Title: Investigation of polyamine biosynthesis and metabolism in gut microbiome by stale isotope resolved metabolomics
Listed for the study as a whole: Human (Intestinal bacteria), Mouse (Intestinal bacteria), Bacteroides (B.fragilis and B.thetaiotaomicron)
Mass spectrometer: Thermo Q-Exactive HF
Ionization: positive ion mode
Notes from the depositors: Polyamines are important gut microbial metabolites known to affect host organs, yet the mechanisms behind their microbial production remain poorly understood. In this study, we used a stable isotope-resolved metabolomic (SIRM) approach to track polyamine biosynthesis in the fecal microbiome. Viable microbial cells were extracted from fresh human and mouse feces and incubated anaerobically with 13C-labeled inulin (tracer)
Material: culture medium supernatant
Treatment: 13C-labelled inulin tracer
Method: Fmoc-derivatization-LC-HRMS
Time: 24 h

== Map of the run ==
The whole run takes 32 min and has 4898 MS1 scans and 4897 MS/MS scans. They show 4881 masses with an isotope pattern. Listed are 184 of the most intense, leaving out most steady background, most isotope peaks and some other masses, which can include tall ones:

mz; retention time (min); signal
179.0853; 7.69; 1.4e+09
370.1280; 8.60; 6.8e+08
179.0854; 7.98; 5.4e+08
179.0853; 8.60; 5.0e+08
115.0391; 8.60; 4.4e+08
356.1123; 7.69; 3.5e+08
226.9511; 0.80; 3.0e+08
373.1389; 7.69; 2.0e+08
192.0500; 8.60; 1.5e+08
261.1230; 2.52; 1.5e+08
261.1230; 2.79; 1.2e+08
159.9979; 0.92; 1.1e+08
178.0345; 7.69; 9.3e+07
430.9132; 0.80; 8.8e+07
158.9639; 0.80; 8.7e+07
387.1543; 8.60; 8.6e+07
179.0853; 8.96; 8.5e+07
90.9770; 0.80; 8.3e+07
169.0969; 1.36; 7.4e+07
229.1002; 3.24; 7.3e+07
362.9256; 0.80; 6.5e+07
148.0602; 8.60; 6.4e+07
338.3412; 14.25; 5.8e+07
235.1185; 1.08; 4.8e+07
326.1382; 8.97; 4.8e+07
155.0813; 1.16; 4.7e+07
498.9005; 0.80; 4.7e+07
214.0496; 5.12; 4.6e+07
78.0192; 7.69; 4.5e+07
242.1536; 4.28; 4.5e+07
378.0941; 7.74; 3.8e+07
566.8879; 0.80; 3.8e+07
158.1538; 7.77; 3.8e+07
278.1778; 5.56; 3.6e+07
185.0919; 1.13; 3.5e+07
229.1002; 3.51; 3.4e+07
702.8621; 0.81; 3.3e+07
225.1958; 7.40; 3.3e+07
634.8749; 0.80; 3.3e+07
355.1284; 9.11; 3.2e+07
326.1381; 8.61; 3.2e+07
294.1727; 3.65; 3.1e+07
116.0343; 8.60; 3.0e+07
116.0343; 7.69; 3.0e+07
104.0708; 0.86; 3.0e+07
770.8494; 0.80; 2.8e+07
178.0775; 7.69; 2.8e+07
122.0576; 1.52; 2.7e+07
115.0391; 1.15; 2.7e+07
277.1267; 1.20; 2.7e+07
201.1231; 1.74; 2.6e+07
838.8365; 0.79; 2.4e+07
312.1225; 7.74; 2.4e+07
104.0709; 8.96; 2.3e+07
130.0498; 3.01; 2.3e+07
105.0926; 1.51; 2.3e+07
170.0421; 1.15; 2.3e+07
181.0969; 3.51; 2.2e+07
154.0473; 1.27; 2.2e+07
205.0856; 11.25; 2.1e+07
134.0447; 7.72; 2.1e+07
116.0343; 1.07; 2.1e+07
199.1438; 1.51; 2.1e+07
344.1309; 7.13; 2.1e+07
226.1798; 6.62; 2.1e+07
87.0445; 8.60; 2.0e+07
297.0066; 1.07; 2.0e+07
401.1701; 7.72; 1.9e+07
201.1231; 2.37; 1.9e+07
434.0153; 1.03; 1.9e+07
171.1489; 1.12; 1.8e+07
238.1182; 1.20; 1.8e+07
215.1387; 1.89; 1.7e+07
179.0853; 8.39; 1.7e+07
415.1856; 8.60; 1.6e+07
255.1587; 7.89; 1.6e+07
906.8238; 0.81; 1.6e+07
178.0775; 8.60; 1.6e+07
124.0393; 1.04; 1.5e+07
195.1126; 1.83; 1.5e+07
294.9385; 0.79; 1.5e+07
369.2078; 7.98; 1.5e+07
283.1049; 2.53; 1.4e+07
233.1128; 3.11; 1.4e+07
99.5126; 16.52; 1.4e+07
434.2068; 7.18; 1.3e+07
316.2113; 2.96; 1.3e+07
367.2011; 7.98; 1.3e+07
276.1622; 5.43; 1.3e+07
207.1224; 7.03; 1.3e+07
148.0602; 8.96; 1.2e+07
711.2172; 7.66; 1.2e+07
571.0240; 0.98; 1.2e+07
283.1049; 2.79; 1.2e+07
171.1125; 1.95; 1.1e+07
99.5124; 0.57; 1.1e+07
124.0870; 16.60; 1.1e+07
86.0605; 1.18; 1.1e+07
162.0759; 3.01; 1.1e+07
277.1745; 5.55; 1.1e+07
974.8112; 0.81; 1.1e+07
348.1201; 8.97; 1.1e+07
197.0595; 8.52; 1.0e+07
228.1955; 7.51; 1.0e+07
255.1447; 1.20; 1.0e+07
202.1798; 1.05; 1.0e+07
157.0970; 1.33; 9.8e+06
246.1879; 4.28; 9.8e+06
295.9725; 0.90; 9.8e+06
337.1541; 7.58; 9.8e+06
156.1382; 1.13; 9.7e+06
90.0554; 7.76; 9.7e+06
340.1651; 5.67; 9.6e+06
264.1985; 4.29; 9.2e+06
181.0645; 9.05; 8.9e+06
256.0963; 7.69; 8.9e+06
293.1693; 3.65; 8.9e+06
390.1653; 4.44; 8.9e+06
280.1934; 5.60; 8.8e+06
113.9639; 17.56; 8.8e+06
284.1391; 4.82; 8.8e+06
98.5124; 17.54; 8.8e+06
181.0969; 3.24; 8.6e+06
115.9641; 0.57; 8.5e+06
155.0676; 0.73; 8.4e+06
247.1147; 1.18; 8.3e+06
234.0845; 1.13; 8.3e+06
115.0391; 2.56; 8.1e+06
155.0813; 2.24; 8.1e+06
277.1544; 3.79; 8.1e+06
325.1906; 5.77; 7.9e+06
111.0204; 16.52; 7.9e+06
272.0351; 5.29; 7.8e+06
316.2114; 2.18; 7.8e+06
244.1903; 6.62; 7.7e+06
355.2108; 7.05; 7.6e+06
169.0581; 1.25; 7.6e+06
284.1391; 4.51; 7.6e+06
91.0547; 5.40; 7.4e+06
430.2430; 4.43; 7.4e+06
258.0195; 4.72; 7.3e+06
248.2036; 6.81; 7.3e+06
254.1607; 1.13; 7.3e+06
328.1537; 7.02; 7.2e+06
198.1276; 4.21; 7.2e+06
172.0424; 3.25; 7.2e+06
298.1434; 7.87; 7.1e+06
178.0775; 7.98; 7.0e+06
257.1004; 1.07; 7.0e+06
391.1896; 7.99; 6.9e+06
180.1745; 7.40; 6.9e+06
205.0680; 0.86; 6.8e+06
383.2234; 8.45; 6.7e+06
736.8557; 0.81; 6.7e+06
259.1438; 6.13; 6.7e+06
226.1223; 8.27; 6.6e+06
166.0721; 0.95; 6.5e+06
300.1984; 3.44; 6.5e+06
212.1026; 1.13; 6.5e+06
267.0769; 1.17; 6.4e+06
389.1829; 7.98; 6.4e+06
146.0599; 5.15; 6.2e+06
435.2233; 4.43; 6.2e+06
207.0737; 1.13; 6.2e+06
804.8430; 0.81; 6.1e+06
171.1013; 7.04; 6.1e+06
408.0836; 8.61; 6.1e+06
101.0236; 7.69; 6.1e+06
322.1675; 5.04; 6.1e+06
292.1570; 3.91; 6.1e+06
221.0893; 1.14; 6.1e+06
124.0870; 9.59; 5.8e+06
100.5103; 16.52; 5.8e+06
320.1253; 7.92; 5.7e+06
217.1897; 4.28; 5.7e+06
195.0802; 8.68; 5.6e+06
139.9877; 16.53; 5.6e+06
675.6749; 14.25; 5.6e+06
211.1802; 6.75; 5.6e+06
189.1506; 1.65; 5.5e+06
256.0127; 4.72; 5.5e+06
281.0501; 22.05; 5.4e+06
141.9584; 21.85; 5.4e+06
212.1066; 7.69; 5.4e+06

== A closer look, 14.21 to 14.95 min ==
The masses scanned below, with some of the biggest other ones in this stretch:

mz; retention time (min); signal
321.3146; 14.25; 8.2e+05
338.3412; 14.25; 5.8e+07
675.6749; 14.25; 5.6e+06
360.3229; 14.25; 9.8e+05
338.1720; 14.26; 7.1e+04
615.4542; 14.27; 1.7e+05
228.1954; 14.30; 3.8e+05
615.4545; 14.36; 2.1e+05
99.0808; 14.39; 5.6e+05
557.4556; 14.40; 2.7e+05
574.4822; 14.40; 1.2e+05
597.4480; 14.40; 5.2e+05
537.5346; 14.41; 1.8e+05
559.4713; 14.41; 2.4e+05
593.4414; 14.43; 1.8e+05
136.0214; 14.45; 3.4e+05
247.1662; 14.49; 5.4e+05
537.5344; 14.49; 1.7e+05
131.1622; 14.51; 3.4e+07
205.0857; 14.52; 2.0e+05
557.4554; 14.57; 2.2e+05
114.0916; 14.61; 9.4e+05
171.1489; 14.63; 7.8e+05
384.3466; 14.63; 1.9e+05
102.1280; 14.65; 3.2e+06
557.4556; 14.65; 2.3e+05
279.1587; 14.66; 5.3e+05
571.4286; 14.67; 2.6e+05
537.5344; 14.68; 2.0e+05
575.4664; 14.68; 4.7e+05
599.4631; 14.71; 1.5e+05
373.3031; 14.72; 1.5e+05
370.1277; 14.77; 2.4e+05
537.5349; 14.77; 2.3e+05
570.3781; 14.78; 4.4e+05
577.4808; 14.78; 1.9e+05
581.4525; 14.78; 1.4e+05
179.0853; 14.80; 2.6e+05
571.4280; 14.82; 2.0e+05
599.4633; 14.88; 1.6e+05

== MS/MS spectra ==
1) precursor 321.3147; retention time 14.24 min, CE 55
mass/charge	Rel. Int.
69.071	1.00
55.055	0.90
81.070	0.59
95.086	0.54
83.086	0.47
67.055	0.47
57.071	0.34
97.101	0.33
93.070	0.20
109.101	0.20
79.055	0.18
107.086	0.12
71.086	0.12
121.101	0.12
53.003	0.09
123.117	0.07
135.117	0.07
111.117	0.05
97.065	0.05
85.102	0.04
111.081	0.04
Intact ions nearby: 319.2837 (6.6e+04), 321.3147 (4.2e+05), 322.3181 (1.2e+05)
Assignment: C22H41O+; most likely C22H42O2 as [M+H-H2O]+. No structure assigned. Confidence 0.85.
Assigned peaks:
53.003 C3HO+
55.055 C4H7+
57.071 C4H9+
67.055 C5H7+
69.071 C5H9+
71.086 C5H11+
79.055 C6H7+
81.070 C6H9+
83.086 C6H11+
85.102 C6H13+
93.070 C7H9+
95.086 C7H11+
97.065 C6H9O+
97.101 C7H13+
107.086 C8H11+
109.101 C8H13+
111.081 C7H11O+
111.117 C8H15+
121.101 C9H13+
123.117 C9H15+
135.117 C10H15+

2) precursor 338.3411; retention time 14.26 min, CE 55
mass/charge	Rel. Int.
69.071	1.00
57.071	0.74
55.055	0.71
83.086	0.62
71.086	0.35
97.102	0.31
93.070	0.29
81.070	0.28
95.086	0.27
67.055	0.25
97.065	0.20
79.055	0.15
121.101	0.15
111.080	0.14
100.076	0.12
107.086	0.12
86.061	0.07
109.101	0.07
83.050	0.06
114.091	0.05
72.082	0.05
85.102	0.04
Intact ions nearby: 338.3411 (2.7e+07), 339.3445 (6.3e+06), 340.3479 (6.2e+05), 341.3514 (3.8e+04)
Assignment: Tentatively the lipid FA 22:1 amide (C22H43NO, [M+H]+). Confidence 0.55.
Assigned peaks:
55.055 C4H7+
57.071 C4H9+
67.055 C5H7+
69.071 C5H9+
71.086 C5H11+
72.082 C4H10N+
79.055 C6H7+
81.070 C6H9+
83.050 C5H7O+
83.086 C6H11+
85.102 C6H13+
86.061 C4H8NO+
93.070 C7H9+
95.086 C7H11+
97.065 C6H9O+
97.102 C7H13+
100.076 C5H10NO+
107.086 C8H11+
109.101 C8H13+
111.080 C7H11O+
114.091 C6H12NO+
121.101 C9H13+

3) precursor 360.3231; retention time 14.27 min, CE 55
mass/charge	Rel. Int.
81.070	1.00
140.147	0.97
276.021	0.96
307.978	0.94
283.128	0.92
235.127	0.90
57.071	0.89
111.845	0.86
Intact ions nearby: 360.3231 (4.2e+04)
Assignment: Comes out with scan 2, and the two masses fit one molecule, C22H43NO, as [M+H]+ there and [M+Na]+ here. So this ion is probably C22H43NNaO+.

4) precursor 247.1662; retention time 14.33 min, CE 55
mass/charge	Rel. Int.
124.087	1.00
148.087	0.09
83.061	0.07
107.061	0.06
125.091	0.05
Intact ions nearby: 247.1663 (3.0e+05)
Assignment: Ion formula probably C12H19N6+. Confidence 0.74.
Assigned peaks:
83.061 C4H7N2+
107.061 C6H7N2+
124.087 C6H10N3+
148.087 C8H10N3+ (C4H9N3 lost)

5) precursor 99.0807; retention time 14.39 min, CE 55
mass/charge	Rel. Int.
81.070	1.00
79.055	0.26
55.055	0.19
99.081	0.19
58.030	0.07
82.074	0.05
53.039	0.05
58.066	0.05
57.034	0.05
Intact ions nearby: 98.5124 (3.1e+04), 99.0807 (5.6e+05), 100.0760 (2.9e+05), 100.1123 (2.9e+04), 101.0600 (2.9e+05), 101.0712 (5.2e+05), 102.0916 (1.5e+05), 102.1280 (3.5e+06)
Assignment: C6H11O+; most likely C6H10O as [M+H]+. No structure assigned. Confidence 0.78.
Ranked candidates for C6H10O [M+H]+:
25% Cyclohexanone, O=C1CCCCC1
8% 3-methylcyclopentanone, CC1CCC(=O)C1
7% 4-hexen-3-one, CC=CC(=O)CC
60% other
Assigned peaks:
53.039 C4H5+ (C2H6O lost)
55.055 C4H7+ (C2H4O lost)
57.034 C3H5O+ (C3H6 lost)
81.070 C6H9+ (H2O lost)
99.081 C6H11O+ (precursor)

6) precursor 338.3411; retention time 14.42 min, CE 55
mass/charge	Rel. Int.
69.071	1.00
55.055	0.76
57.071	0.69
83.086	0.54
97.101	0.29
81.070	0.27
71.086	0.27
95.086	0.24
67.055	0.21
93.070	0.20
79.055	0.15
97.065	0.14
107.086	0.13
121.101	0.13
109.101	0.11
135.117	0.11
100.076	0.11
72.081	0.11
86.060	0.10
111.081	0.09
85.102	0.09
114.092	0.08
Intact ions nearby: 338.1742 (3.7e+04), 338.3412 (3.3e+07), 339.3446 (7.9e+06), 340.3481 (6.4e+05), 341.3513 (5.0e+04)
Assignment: Tentatively the lipid FA 22:1 amide (C22H43NO, [M+H]+). Confidence 0.50.
Assigned peaks:
55.055 C4H7+
57.071 C4H9+
67.055 C5H7+
69.071 C5H9+
71.086 C5H11+
72.081 C4H10N+
79.055 C6H7+
81.070 C6H9+
83.086 C6H11+
85.102 C6H13+
86.060 C4H8NO+
93.070 C7H9+
95.086 C7H11+
97.065 C6H9O+
97.101 C7H13+
100.076 C5H10NO+
107.086 C8H11+
109.101 C8H13+
111.081 C7H11O+
114.092 C6H12NO+
121.101 C9H13+
135.117 C10H15+

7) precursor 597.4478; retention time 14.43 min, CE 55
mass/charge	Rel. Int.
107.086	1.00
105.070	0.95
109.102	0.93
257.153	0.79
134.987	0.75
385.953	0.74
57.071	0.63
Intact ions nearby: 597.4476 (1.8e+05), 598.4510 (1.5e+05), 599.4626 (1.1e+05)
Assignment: Ion formula probably C36H62NaO5+. This ion alone may not settle the call. Confidence 0.60.
Assigned peaks:
57.071 C4H9+
105.070 C8H9+
107.086 C8H11+
109.102 C8H13+
257.153 C15H22NaO2+

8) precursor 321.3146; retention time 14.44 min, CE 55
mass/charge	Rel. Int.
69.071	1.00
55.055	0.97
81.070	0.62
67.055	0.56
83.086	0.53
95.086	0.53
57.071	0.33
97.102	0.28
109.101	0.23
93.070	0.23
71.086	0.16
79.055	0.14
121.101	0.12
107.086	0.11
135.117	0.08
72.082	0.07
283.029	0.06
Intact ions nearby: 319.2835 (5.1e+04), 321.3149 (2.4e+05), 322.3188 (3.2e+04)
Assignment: C22H41O+; most likely C22H42O2 as [M+H-H2O]+. No structure assigned. Confidence 0.84.
Assigned peaks:
55.055 C4H7+
57.071 C4H9+
67.055 C5H7+
69.071 C5H9+
71.086 C5H11+
79.055 C6H7+
81.070 C6H9+
83.086 C6H11+
93.070 C7H9+
95.086 C7H11+
97.102 C7H13+
107.086 C8H11+
109.101 C8H13+
121.101 C9H13+
135.117 C10H15+

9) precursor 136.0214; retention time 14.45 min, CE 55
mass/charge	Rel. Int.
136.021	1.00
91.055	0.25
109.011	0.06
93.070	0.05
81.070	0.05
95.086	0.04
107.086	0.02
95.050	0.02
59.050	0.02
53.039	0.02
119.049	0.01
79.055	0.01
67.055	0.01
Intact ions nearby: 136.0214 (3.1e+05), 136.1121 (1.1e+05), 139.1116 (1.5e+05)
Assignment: Ion formula probably C7H6NS+.

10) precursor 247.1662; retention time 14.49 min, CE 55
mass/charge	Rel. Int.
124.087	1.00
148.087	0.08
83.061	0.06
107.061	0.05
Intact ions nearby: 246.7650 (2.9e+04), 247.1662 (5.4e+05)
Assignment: Ion formula probably C12H19N6+. Confidence 0.74.
Assigned peaks:
83.061 C4H7N2+
107.061 C6H7N2+
124.087 C6H10N3+
148.087 C8H10N3+ (C4H9N3 lost)

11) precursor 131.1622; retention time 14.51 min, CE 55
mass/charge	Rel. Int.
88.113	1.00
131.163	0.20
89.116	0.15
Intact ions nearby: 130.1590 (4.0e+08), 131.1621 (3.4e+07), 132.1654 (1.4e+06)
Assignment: The ion is C8H20N+. The selected precursor is its M+1 isotope peak. Confidence 0.98.

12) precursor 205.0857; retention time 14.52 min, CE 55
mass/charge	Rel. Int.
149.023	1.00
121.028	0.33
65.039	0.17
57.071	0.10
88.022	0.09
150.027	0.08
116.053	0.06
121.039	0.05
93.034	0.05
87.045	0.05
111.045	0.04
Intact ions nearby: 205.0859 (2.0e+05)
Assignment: Likely Monobutyl phthalate, CCCCOC(=O)c1ccccc1C(=O)O or a close isomer (C12H14O4, [M+H-H2O]+). Confidence 0.87.
Ranked candidates for C12H14O4 [M+H-H2O]+:
45% Monobutyl phthalate, CCCCOC(=O)c1ccccc1C(=O)O
55% other
Assigned peaks:
57.071 C4H9+
65.039 C5H5+
87.045 C4H7O2+
93.034 C6H5O+
111.045 C6H7O2+ (C6H6O lost)
121.028 C7H5O2+ (C5H8O lost)
149.023 C8H5O3+ (C4H8 lost)

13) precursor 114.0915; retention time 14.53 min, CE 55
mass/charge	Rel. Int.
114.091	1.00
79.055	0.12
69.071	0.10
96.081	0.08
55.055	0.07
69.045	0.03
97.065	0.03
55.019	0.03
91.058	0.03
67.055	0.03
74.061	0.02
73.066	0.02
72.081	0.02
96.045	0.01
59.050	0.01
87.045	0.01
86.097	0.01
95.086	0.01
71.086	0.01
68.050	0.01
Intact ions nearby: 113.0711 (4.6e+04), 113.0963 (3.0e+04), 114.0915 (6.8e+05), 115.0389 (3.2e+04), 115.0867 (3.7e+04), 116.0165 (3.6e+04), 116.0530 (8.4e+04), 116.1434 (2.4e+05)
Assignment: Likely Caprolactam, OC1=NCCCCC1 (C6H11NO, [M+H]+). Confidence 0.70.
Ranked candidates for C6H11NO [M+H]+:
70% Caprolactam, OC1=NCCCCC1
7% Cyclohexanone oxime, ON=C1CCCCC1
23% other
Assigned peaks:
55.019 C3H3O+ (C3H9N lost)
55.055 C4H7+ (C2H5NO lost)
59.050 C3H7O+ (C3H5N lost)
67.055 C5H7+ (CH5NO lost)
68.050 C4H6N+ (C2H6O lost)
69.071 C5H9+ (CH3NO lost)
71.086 C5H11+ (HNCO lost)
72.081 C4H10N+ (C2H2O lost)
73.066 C4H9O+ (C2H3N lost)
74.061 C3H8NO+ (C3H4 lost)
79.055 C6H7+ (H2O + NH3 lost)
86.097 C5H12N+ (CO lost)
96.081 C6H10N+ (H2O lost)
97.065 C6H9O+ (NH3 lost)
114.091 C6H12NO+ (precursor)

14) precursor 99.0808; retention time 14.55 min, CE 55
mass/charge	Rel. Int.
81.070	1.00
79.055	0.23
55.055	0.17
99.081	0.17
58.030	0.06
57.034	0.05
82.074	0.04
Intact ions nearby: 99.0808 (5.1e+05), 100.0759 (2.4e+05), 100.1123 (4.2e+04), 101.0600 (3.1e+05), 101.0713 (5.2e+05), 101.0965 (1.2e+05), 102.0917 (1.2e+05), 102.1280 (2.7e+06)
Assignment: C6H11O+; most likely C6H10O as [M+H]+. No structure assigned. Confidence 0.78.
Ranked candidates for C6H10O [M+H]+:
25% Cyclohexanone, O=C1CCCCC1
8% 3-methylcyclopentanone, CC1CCC(=O)C1
7% 4-hexen-3-one, CC=CC(=O)CC
60% other
Assigned peaks:
55.055 C4H7+ (C2H4O lost)
57.034 C3H5O+ (C3H6 lost)
81.070 C6H9+ (H2O lost)
99.081 C6H11O+ (precursor)

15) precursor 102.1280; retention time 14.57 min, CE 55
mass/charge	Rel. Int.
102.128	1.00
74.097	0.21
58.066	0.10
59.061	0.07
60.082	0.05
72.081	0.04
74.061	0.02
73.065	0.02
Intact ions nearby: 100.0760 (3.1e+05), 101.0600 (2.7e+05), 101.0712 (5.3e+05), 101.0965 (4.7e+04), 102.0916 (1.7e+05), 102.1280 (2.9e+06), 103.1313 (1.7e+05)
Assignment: Likely Triethylamine, CCN(CC)CC (C6H15N, [M+H]+). Confidence 0.80.
Ranked candidates for C6H15N [M+H]+:
80% Triethylamine, CCN(CC)CC
20% other
Assigned peaks:
58.066 C3H8N+ (C3H8 lost)
60.082 C3H10N+ (C3H6 lost)
72.081 C4H10N+ (C2H6 lost)
74.097 C4H12N+ (C2H4 lost)
102.128 C6H16N+ (precursor)

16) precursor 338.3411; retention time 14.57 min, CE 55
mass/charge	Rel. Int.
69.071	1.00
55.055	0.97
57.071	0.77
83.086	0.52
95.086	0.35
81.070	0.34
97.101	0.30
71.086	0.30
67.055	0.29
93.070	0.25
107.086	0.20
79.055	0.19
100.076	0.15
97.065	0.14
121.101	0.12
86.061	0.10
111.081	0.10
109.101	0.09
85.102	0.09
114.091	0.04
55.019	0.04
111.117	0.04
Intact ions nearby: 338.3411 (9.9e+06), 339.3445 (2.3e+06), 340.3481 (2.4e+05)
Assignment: Tentatively the lipid FA 22:1 amide (C22H43NO, [M+H]+). Confidence 0.50.
Assigned peaks:
55.019 C3H3O+
55.055 C4H7+
57.071 C4H9+
67.055 C5H7+
69.071 C5H9+
71.086 C5H11+
79.055 C6H7+
81.070 C6H9+
83.086 C6H11+
85.102 C6H13+
86.061 C4H8NO+
93.070 C7H9+
95.086 C7H11+
97.065 C6H9O+
97.101 C7H13+
100.076 C5H10NO+
107.086 C8H11+
109.101 C8H13+
111.081 C7H11O+
111.117 C8H15+
114.091 C6H12NO+
121.101 C9H13+

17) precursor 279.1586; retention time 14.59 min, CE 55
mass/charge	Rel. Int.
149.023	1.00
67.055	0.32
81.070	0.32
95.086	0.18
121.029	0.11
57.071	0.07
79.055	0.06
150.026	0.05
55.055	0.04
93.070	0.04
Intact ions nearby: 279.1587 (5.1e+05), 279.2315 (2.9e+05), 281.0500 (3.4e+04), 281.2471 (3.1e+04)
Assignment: [M+H]+ of C16H22O4; a weak lead is Dibutyl phthalate, CCCCOC(=O)c1ccccc1C(=O)OCCCC or something close to it. Confidence 0.65. Class: Benzene and substituted derivatives.
Assigned peaks:
55.055 C4H7+
57.071 C4H9+
67.055 C5H7+
79.055 C6H7+
81.070 C6H9+
93.070 C7H9+
95.086 C7H11+
121.029 C7H5O2+
149.023 C8H5O3+

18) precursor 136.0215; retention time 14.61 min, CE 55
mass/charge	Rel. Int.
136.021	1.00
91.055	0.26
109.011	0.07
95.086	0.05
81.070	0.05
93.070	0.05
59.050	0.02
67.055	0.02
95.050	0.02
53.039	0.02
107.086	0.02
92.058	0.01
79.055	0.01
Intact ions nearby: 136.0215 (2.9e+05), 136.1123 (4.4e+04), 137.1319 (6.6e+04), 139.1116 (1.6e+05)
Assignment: Ion formula probably C7H6NS+.

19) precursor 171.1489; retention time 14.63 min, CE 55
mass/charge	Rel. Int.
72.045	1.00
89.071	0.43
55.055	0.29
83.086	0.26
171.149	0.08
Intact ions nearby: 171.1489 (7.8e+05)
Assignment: C9H19N2O+; most likely C9H18N2O as [M+H]+. No structure assigned. Confidence 0.89.
Ranked candidates for C9H18N2O [M+H]+:
28% 3-Cyclohexyl-1,1-dimethylurea, CN(C)C(=O)NC1CCCCC1
72% other
Assigned peaks:
55.055 C4H7+
72.045 C3H6NO+ (C6H13N lost)
83.086 C6H11+ (C3H8N2O lost)
89.071 C3H9N2O+ (C6H10 lost)
171.149 C9H19N2O+ (precursor)

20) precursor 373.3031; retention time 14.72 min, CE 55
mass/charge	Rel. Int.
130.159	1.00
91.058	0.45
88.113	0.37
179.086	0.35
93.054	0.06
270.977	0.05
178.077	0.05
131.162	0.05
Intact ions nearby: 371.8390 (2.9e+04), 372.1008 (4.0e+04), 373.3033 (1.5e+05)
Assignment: Small ions: 130.159 C8H20N+, 93.054 C3H9O3+, 88.113 C5H14N+.

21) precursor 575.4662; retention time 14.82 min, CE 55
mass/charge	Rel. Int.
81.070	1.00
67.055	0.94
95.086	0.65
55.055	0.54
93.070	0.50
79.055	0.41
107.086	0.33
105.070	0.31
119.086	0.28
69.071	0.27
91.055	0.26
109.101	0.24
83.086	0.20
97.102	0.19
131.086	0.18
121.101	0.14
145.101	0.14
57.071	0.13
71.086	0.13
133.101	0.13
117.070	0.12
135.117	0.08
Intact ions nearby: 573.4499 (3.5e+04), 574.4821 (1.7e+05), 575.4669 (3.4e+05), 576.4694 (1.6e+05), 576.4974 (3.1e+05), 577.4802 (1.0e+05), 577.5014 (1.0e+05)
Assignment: Ion formula probably C36H63O5+. Confidence 0.88.
Assigned peaks:
55.055 C4H7+
57.071 C4H9+
67.055 C5H7+
69.071 C5H9+
71.086 C5H11+
79.055 C6H7+
81.070 C6H9+
83.086 C6H11+
91.055 C7H7+
93.070 C7H9+
95.086 C7H11+
97.102 C7H13+
105.070 C8H9+
107.086 C8H11+
109.101 C8H13+
117.070 C9H9+
119.086 C9H11+
121.101 C9H13+
131.086 C10H11+
133.101 C10H13+
135.117 C10H15+
145.101 C11H13+

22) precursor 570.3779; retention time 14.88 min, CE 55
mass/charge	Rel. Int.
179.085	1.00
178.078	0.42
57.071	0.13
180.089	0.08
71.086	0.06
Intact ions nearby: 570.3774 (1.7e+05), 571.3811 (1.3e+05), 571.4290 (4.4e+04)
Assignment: C34H52NO6+; most likely C34H48O6 as [M+NH4]+. No structure assigned. Confidence 0.76.
Assigned peaks:
57.071 C4H9+
71.086 C5H11+
178.078 C14H10+•
179.085 C14H11+

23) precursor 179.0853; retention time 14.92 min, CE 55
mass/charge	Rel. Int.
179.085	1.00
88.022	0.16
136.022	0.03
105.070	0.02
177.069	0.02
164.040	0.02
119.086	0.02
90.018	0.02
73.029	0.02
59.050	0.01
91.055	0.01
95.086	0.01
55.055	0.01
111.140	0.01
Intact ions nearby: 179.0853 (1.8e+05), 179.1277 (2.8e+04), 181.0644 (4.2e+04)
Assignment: Ion formula probably C14H11+. Possibly formed in the source.

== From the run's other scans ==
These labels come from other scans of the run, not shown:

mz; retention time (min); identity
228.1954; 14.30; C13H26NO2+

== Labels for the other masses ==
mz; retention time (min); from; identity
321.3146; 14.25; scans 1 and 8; probably C22H42O2 [M+H-H2O]+
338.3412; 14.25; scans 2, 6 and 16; tentatively FA 22:1 amide, C22H43NO [M+H]+, usually a lab contaminant
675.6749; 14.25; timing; probably [2M+H]+ of the molecule that gives 338.3412 (tentatively FA 22:1 amide), usually a lab contaminant
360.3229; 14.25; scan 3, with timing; probably [M+Na]+ of the molecule that gives 338.3412 (tentatively FA 22:1 amide), usually a lab contaminant
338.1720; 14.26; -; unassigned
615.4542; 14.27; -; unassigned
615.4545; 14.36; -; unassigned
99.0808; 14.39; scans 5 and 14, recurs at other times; probably C6H10O [M+H]+ (perhaps background, or a peak's tail)
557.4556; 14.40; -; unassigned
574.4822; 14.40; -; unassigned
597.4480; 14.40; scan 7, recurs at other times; tentatively C36H62NaO5+ (perhaps background, or a peak's tail)
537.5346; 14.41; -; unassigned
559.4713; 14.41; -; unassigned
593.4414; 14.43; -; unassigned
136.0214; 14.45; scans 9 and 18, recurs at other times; tentatively C7H6NS+ (perhaps background, or a peak's tail)
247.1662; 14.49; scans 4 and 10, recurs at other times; tentatively C12H19N6+ (perhaps background, or a peak's tail)
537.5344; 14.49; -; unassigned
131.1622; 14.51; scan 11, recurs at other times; perhaps an isotope peak of C8H20N+ (perhaps background, or a peak's tail)
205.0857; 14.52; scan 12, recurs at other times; likely Monobutyl phthalate or an isomer, C12H14O4 [M+H-H2O]+, usually a lab contaminant (perhaps background, or a peak's tail)
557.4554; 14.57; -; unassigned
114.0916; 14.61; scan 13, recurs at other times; likely Caprolactam, C6H11NO [M+H]+, usually a lab contaminant (perhaps background, or a peak's tail)
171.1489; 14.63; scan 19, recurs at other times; probably C9H18N2O [M+H]+ (perhaps background, or a peak's tail)
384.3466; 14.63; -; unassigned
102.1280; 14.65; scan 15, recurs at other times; likely Triethylamine, C6H15N [M+H]+, usually a lab contaminant (perhaps background, or a peak's tail)
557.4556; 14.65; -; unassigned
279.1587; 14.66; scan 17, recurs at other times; tentatively Dibutyl phthalate or an isomer, C16H22O4 [M+H]+, usually a lab contaminant (perhaps background, or a peak's tail)
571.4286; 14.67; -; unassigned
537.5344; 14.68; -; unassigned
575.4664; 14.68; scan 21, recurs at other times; tentatively C36H63O5+ (perhaps background, or a peak's tail)
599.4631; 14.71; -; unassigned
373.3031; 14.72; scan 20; unassigned
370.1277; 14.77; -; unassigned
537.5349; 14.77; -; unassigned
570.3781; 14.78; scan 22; probably C34H48O6 [M+NH4]+
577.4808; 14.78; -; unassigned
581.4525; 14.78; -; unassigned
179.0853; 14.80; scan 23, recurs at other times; tentatively C14H11+ (perhaps background, or a peak's tail)
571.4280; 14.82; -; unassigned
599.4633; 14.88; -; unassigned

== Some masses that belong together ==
- At 14.25 min, 3 masses probably come from one molecule, tentatively FA 22:1 amide (C22H43NO), usually a lab contaminant: 338.3412 [M+H]+, 360.3229 [M+Na]+ and 675.6749 [2M+H]+.